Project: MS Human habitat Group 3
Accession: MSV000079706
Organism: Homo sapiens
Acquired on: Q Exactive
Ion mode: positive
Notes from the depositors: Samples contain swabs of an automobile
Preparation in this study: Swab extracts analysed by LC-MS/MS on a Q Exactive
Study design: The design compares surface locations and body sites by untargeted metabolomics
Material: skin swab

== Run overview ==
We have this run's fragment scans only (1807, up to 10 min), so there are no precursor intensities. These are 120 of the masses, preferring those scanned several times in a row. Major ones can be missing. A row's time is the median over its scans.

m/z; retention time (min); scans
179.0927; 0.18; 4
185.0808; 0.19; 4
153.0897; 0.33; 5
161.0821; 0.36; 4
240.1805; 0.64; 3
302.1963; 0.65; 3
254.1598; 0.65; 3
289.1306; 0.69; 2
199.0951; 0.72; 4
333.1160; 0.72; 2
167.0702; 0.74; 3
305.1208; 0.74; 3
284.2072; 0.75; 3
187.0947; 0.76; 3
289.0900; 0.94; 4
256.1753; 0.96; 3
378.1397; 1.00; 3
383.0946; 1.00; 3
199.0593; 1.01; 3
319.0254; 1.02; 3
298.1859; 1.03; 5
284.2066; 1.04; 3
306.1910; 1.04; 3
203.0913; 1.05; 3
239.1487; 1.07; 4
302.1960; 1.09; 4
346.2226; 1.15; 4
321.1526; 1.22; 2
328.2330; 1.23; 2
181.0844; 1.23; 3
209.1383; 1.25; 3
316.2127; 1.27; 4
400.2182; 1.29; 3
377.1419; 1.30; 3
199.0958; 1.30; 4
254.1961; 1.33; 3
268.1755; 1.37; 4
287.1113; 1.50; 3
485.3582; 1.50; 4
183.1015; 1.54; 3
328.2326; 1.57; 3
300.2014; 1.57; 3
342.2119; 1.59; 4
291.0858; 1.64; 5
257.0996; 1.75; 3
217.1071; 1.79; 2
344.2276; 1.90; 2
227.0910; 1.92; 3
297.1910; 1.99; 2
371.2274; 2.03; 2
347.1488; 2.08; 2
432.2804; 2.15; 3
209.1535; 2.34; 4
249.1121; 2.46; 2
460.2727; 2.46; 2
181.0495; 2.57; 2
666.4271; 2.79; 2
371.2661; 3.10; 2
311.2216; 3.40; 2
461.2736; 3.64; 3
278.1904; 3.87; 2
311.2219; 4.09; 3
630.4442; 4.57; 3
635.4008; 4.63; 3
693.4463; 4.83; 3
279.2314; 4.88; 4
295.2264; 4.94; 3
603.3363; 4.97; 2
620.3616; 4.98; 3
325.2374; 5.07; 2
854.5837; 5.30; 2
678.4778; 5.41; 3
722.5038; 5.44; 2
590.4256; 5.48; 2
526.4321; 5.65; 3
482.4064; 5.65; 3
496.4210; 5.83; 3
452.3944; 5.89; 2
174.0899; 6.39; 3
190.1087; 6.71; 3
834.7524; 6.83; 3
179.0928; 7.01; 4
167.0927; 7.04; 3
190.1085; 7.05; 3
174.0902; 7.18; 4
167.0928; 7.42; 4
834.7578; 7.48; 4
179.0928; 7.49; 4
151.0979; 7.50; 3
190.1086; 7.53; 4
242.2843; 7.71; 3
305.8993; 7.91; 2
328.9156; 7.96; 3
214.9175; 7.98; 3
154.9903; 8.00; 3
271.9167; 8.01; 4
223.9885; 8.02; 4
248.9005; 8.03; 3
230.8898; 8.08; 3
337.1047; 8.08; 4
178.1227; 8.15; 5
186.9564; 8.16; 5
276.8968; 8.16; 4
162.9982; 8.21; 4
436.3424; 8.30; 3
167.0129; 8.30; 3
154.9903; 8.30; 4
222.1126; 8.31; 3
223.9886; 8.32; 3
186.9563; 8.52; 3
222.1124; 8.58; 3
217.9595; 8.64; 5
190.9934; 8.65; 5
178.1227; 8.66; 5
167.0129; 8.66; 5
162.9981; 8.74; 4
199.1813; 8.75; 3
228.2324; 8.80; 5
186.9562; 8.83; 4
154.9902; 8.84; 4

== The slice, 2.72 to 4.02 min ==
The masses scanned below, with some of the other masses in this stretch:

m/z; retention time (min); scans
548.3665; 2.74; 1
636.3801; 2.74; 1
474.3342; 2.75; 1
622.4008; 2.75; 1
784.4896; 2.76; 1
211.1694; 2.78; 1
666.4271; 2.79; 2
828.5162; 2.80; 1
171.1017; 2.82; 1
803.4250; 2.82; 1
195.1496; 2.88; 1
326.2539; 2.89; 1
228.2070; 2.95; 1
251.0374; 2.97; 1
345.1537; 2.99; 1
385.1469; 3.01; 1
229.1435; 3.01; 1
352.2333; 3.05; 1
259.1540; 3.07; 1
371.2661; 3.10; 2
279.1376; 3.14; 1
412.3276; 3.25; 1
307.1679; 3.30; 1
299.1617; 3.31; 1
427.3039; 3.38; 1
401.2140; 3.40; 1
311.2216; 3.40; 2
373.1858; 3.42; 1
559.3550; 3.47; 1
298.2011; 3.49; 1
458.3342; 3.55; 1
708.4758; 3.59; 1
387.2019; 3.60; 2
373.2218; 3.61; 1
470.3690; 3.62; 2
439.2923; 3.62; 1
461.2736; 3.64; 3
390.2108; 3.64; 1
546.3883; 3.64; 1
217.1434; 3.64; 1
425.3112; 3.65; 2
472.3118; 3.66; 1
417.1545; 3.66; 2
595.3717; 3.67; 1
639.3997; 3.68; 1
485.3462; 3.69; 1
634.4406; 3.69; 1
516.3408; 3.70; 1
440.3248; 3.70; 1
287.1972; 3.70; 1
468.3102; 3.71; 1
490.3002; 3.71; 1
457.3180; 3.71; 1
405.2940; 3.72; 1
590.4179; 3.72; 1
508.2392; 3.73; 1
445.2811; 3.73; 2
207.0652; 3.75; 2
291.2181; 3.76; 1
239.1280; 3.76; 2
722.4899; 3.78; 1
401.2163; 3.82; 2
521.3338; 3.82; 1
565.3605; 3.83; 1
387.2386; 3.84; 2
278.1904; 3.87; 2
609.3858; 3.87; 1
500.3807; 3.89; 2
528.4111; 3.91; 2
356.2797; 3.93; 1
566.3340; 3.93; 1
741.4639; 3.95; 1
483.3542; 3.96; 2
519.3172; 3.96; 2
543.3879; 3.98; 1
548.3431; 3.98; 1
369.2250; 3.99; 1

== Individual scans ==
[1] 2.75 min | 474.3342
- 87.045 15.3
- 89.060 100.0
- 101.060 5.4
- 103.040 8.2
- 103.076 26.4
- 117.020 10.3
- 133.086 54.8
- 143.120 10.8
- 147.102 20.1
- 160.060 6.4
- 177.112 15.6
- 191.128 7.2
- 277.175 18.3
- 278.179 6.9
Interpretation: Small ions: 103.076 C5H11O2+, 101.060 C5H9O2+, 89.060 C4H9O2+, 87.045 C4H7O2+.

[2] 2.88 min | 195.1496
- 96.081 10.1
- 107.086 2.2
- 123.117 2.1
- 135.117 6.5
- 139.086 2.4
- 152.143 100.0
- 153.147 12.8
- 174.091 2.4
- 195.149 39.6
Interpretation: Ranked ion formulas (unconfirmed): C11H19N2O+, score 0.78. If right, neutral C11H18N2O, [M+H]+. Assuming C11H19N2O+: assigned product ions: 152.143 C10H18N+, 135.117 C10H15+, 96.081 C6H10N+. Losses from the precursor: HNCO to 152.143.

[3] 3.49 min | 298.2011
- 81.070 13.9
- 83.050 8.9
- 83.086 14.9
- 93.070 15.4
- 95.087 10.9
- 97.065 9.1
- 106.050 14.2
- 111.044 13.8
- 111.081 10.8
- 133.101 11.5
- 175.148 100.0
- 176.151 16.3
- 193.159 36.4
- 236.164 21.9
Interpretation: Assigned ions: 236.164 C14H22NO2+, 193.159 C13H21O+, 175.148 C13H19+, 106.050 C3H8NO3+, 93.070 C7H9+, 83.086 C6H11+. Tentative composition C16H28NO4+. Confidence 0.84.

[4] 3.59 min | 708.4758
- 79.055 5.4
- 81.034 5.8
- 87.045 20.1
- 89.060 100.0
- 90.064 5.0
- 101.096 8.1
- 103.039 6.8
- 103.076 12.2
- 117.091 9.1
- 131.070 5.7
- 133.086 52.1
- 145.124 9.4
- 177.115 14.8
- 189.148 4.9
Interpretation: Small ions: 117.091 C6H13O2+, 103.076 C5H11O2+, 101.096 C6H13O+, 89.060 C4H9O2+, 87.045 C4H7O2+.

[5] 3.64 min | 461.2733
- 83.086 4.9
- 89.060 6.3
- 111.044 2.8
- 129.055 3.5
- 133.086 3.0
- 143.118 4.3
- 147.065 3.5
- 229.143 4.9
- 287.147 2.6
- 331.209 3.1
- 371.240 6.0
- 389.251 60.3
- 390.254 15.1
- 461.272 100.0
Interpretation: Tentative composition C21H42NaO9+. A better scan would help confirm this. Confidence 0.68.
Structure candidates for C21H42O9 [M+Na]+, most likely first:
CCCCCCOCCOCCOCCOCCOCCOCCOCCC(=O)O, p=0.24
CC(O)COC(C)COC(C)COC(C)COC(C)COC(C)COCCC(=O)O, p=0.11
none of these, p=0.65

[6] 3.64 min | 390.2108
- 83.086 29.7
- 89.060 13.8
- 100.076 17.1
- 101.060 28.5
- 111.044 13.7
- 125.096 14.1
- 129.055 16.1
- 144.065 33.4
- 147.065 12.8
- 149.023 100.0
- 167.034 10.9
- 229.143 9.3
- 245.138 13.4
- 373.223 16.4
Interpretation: Fragments: 149.023 C8H5O3+, 144.065 C6H10NO3+. C18H32NO8+; most likely C18H31NO8 as [M+H]+. No structure assigned. Confidence 0.80.

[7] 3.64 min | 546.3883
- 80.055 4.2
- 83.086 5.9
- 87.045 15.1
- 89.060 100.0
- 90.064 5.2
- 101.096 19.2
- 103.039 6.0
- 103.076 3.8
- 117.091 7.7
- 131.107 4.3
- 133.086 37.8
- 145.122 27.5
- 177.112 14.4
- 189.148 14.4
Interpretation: Small ions: 117.091 C6H13O2+, 103.039 C4H7O3+, 101.096 C6H13O+, 89.060 C4H9O2+, 87.045 C4H7O2+.

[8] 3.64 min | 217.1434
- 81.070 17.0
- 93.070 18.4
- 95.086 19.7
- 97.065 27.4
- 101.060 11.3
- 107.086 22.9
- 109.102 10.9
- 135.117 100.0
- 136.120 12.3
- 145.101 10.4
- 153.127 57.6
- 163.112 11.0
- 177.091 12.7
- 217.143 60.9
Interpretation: Fragment formulas: 153.127 C10H17O+, 135.117 C10H15+, 107.086 C8H11+, 97.065 C6H9O+. [M+H]+ of C11H20O4, probably Undecanedioic acid, O=C(O)CCCCCCCCCC(=O)O. Confidence 0.76. Likely class: Fatty Acyls.
Structure candidates for C11H20O4 [M+H]+, most likely first:
Undecanedioic acid, O=C(O)CCCCCCCCCC(=O)O, p=0.76
none of these, p=0.24

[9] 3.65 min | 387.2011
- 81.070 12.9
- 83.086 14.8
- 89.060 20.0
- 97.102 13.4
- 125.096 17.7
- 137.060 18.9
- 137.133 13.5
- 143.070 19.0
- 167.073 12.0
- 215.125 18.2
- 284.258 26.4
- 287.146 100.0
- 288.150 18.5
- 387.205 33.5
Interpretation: Tentative composition C19H31O8+. A better scan would help confirm this.

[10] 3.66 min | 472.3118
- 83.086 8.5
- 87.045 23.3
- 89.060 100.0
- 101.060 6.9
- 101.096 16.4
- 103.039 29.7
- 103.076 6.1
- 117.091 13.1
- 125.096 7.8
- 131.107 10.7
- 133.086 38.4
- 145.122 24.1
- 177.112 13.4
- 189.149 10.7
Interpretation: Assigned product ions: 145.122 C8H17O2+, 117.091 C6H13O2+, 103.039 C4H7O3+, 101.096 C6H13O+, 89.060 C4H9O2+, 87.045 C4H7O2+. C21H46NO10+; most likely C21H42O10 as [M+NH4]+. No structure assigned. Confidence 0.77.
Structure candidates for C21H42O10 [M+NH4]+, most likely first:
CCCCOCCOCCOCCOCCOCCOCCOCCOCC(=O)OC, p=0.11
CCCCOCCOCCOCCOCCOCCOCCOCCOCCC(=O)O, p=0.07
none of these, p=0.82

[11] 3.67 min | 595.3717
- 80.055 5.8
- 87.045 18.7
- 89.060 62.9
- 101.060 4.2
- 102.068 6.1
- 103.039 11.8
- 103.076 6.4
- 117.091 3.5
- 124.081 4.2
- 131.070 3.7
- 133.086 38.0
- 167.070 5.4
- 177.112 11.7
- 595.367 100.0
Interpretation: Small ions: 103.076 C5H11O2+, 103.039 C4H7O3+, 101.060 C5H9O2+, 89.060 C4H9O2+, 87.045 C4H7O2+.

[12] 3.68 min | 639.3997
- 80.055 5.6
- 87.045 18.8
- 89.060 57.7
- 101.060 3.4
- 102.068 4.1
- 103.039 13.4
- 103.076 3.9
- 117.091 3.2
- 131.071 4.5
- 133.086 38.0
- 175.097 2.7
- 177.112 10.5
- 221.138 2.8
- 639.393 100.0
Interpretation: Small ions: 131.071 C6H11O3+, 103.076 C5H11O2+, 103.039 C4H7O3+, 89.060 C4H9O2+, 87.045 C4H7O2+.

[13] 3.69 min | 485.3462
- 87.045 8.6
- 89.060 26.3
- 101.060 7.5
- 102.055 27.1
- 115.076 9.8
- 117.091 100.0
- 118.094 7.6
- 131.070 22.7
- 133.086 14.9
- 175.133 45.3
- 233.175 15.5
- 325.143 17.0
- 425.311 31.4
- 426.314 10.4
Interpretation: Small ions: 131.070 C6H11O3+, 117.091 C6H13O2+, 115.076 C6H11O2+, 102.055 C4H8NO2+, 89.060 C4H9O2+.

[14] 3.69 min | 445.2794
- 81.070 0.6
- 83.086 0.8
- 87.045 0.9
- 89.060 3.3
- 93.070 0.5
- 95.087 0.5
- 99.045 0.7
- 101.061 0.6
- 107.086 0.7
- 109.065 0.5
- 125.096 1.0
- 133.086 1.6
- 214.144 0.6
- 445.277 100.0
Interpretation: Ranked ion formulas (unconfirmed): C23H41O8+, score 0.70. If right, neutral C23H40O8, [M+H]+. Assuming C23H41O8+: fragments: 125.096 C8H13O+, 89.060 C4H9O2+.

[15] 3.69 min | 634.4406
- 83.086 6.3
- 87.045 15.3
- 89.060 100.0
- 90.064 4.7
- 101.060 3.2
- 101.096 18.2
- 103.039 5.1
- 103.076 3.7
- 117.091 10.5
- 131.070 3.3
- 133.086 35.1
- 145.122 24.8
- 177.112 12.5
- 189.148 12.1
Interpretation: Small ions: 117.091 C6H13O2+, 101.096 C6H13O+, 89.060 C4H9O2+, 87.045 C4H7O2+, 83.086 C6H11+.

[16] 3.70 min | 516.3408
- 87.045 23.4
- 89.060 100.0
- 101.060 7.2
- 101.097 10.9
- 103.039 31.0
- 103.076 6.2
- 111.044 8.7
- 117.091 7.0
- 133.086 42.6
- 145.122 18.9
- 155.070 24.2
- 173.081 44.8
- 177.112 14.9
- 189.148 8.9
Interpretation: Small ions: 145.122 C8H17O2+, 103.039 C4H7O3+, 101.097 C6H13O+, 89.060 C4H9O2+, 87.045 C4H7O2+.

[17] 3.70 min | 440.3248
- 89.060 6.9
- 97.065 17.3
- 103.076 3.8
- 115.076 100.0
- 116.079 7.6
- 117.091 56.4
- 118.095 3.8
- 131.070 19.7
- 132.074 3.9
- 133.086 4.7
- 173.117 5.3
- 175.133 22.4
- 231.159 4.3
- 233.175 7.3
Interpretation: Small ions: 131.070 C6H11O3+, 117.091 C6H13O2+, 115.076 C6H11O2+, 97.065 C6H9O+, 89.060 C4H9O2+.

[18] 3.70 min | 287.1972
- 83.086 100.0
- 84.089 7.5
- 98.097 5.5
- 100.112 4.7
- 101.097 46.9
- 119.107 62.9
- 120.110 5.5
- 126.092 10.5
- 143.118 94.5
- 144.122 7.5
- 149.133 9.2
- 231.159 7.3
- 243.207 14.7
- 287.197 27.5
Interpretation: Fragments: 143.118 C7H15N2O+, 83.086 C6H11+. C14H27N2O4+; most likely C14H26N2O4 as [M+H]+. No structure assigned. Confidence 0.71.

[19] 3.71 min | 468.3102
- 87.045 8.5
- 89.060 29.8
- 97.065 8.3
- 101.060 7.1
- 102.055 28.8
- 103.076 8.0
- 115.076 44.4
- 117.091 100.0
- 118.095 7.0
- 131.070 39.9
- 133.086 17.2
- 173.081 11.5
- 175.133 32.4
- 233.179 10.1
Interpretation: Small ions: 131.070 C6H11O3+, 117.091 C6H13O2+, 115.076 C6H11O2+, 102.055 C4H8NO2+, 89.060 C4H9O2+.

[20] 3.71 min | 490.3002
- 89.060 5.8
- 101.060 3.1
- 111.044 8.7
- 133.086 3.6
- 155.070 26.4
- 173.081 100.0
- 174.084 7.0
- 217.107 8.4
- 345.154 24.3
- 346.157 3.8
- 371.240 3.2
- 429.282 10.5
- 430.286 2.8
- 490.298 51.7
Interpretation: Small ions: 111.044 C6H7O2+, 89.060 C4H9O2+.

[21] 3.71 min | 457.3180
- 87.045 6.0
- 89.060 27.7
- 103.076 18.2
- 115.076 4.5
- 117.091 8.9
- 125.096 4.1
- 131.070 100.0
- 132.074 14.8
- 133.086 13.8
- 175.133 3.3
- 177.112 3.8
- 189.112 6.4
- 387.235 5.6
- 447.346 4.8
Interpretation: Ranked ion formulas (unconfirmed): C25H45O7+, score 0.17. Small ions: 131.070 C6H11O3+, 117.091 C6H13O2+, 103.076 C5H11O2+, 89.060 C4H9O2+, 87.045 C4H7O2+.

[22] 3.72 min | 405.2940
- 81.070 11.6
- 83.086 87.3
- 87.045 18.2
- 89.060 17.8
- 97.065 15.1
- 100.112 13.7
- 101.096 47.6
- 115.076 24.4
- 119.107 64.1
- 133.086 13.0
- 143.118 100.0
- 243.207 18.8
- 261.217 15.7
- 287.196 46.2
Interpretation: Small ions: 119.107 C6H15O2+, 115.076 C6H11O2+, 101.096 C6H13O+, 87.045 C4H7O2+, 83.086 C6H11+.

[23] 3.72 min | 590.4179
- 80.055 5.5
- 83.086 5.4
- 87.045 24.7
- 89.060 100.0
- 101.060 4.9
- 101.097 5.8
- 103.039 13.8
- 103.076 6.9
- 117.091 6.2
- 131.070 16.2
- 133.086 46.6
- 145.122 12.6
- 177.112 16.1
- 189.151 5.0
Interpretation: Ranked ion formulas (unconfirmed): C31H61NO7P+, score 0.51. If right, neutral C31H60NO7P, [M+H]+. Assuming C31H61NO7P+: fragments: 145.122 C8H17O2+, 131.070 C6H11O3+, 117.091 C6H13O2+, 103.076 C5H11O2+, 103.039 C4H7O3+, 87.045 C4H7O2+.

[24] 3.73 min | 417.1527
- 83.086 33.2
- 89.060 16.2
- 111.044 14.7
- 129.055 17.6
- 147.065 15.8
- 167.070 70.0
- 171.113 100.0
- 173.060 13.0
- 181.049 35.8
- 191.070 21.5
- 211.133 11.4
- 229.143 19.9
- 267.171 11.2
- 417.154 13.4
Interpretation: Tentative composition C22H25O8+. A better scan would help confirm this. Confidence 0.80.

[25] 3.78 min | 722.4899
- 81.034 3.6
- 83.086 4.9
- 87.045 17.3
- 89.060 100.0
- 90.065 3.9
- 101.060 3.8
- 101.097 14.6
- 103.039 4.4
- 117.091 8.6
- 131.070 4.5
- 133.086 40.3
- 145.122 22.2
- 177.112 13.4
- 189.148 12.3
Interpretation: Small ions: 117.091 C6H13O2+, 101.097 C6H13O+, 89.060 C4H9O2+, 87.045 C4H7O2+.

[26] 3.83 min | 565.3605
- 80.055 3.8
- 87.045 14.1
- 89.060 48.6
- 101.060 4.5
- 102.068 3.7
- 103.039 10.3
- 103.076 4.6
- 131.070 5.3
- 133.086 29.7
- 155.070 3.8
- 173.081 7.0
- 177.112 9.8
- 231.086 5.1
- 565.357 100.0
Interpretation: Ranked ion formulas (unconfirmed): C27H54N2O8P+, score 0.28; C28H53O11+, score 0.11. Small ions: 131.070 C6H11O3+, 103.076 C5H11O2+, 103.039 C4H7O3+, 89.060 C4H9O2+, 87.045 C4H7O2+.

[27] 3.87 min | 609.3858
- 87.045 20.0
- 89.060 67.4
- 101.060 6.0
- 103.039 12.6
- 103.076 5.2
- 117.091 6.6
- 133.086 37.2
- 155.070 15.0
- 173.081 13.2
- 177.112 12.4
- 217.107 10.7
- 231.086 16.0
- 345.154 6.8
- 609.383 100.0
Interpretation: Ranked ion formulas (unconfirmed): C31H53N4O8+, score 0.10. Small ions: 117.091 C6H13O2+, 103.039 C4H7O3+, 101.060 C5H9O2+, 89.060 C4H9O2+, 87.045 C4H7O2+.

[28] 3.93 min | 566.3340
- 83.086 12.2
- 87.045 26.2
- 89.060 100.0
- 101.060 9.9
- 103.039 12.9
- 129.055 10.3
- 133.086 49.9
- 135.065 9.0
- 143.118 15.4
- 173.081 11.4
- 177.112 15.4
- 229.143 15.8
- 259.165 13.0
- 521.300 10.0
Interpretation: Small ions: 129.055 C6H9O3+, 103.039 C4H7O3+, 89.060 C4H9O2+, 87.045 C4H7O2+, 83.086 C6H11+.

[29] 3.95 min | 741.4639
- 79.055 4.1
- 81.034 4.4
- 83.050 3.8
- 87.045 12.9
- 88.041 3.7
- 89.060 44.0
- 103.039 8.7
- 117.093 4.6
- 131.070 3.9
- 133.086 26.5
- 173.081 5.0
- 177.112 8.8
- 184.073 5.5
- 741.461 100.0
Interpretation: Ranked ion formulas (unconfirmed): C36H69O15+, score 0.53. If right, neutral C36H68O15, [M+H]+. Assuming C36H69O15+: assigned ions: 173.081 C8H13O4+, 103.039 C4H7O3+, 89.060 C4H9O2+, 87.045 C4H7O2+.

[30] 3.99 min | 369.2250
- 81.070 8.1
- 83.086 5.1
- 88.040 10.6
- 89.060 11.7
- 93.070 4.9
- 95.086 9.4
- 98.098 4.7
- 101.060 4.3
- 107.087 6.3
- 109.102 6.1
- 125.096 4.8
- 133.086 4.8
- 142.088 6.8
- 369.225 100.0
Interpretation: The ion is C18H34NaO6+. Another ion of the same compound would help confirm this.

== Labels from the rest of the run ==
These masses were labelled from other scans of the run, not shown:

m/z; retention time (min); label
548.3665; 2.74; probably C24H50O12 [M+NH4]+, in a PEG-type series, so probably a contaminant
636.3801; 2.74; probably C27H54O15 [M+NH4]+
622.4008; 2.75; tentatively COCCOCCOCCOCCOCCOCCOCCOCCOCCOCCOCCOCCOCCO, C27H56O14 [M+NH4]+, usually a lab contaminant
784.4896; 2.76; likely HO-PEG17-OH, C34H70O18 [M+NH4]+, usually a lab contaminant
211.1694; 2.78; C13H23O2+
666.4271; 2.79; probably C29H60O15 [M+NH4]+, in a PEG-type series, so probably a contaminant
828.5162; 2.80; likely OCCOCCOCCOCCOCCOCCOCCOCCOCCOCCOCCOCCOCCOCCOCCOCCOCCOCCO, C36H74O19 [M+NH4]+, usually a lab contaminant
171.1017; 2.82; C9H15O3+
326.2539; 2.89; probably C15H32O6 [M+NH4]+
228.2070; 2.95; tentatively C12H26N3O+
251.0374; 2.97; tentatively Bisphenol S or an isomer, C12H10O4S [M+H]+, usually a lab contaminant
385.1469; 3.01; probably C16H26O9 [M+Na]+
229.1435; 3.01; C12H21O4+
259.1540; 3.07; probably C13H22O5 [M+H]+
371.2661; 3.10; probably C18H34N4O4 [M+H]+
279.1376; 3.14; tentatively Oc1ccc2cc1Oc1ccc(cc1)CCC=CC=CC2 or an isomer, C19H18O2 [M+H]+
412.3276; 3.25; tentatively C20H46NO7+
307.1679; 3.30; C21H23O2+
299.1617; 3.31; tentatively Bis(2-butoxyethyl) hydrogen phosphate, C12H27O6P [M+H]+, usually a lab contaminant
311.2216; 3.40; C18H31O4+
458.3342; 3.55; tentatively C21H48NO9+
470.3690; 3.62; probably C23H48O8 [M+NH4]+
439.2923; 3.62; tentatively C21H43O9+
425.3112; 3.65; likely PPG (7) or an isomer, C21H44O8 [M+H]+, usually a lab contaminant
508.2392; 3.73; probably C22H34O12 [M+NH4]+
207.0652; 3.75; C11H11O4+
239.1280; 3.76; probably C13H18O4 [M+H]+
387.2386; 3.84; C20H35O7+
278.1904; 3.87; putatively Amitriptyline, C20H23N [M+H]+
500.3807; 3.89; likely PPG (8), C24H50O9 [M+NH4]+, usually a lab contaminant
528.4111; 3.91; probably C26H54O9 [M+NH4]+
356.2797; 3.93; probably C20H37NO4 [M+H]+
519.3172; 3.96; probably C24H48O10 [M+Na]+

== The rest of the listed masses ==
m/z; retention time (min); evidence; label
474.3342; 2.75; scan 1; unknown
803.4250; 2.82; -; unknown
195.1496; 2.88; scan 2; unknown
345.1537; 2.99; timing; probably [M+H-H2O]+ of the molecule that gives 385.1469 (C16H26O9)
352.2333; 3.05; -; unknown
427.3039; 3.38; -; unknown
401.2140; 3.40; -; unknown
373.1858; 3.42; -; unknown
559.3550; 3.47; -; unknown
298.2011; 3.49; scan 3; tentatively C16H28NO4+
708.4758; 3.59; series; probably a PEG-type polymer or detergent, in a series with steps of C2H4O
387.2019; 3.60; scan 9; tentatively C19H31O8+
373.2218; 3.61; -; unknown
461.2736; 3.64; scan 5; tentatively C21H42NaO9+
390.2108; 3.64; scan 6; probably C18H31NO8 [M+H]+
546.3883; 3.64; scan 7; unknown
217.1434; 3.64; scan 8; likely Undecanedioic acid, C11H20O4 [M+H]+
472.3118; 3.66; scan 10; probably C21H42O10 [M+NH4]+
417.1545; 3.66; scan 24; tentatively C22H25O8+
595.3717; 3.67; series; probably a PEG-type polymer or detergent, in a series with steps of C2H4O
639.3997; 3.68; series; probably a PEG-type polymer or detergent, in a series with steps of C2H4O
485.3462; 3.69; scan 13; unknown
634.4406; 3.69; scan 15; unknown
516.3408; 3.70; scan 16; unknown
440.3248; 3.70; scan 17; unknown
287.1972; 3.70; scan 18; probably C14H26N2O4 [M+H]+
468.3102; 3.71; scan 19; unknown
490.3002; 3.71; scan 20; unknown
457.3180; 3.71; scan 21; unknown
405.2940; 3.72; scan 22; unknown
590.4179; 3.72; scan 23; unknown
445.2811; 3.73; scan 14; unknown
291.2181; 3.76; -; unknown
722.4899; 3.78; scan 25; unknown
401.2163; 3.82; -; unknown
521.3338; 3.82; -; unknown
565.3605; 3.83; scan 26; unknown
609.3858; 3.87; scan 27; unknown
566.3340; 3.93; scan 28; unknown
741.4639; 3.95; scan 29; unknown
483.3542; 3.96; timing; probably [M+H]+ of the molecule that gives 500.3807 (likely PPG (8)), usually a lab contaminant
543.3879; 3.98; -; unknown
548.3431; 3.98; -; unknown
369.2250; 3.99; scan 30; probably C18H34NaO6+

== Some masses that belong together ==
- At 3.01 min, 2 masses probably come from one molecule, C16H26O9: 385.1469 [M+Na]+ and 345.1537 [M+H-H2O]+.
- At 3.89 min, 2 masses probably come from one molecule, likely PPG (8) (C24H50O9), usually a lab contaminant: 500.3807 [M+NH4]+ and 483.3542 [M+H]+.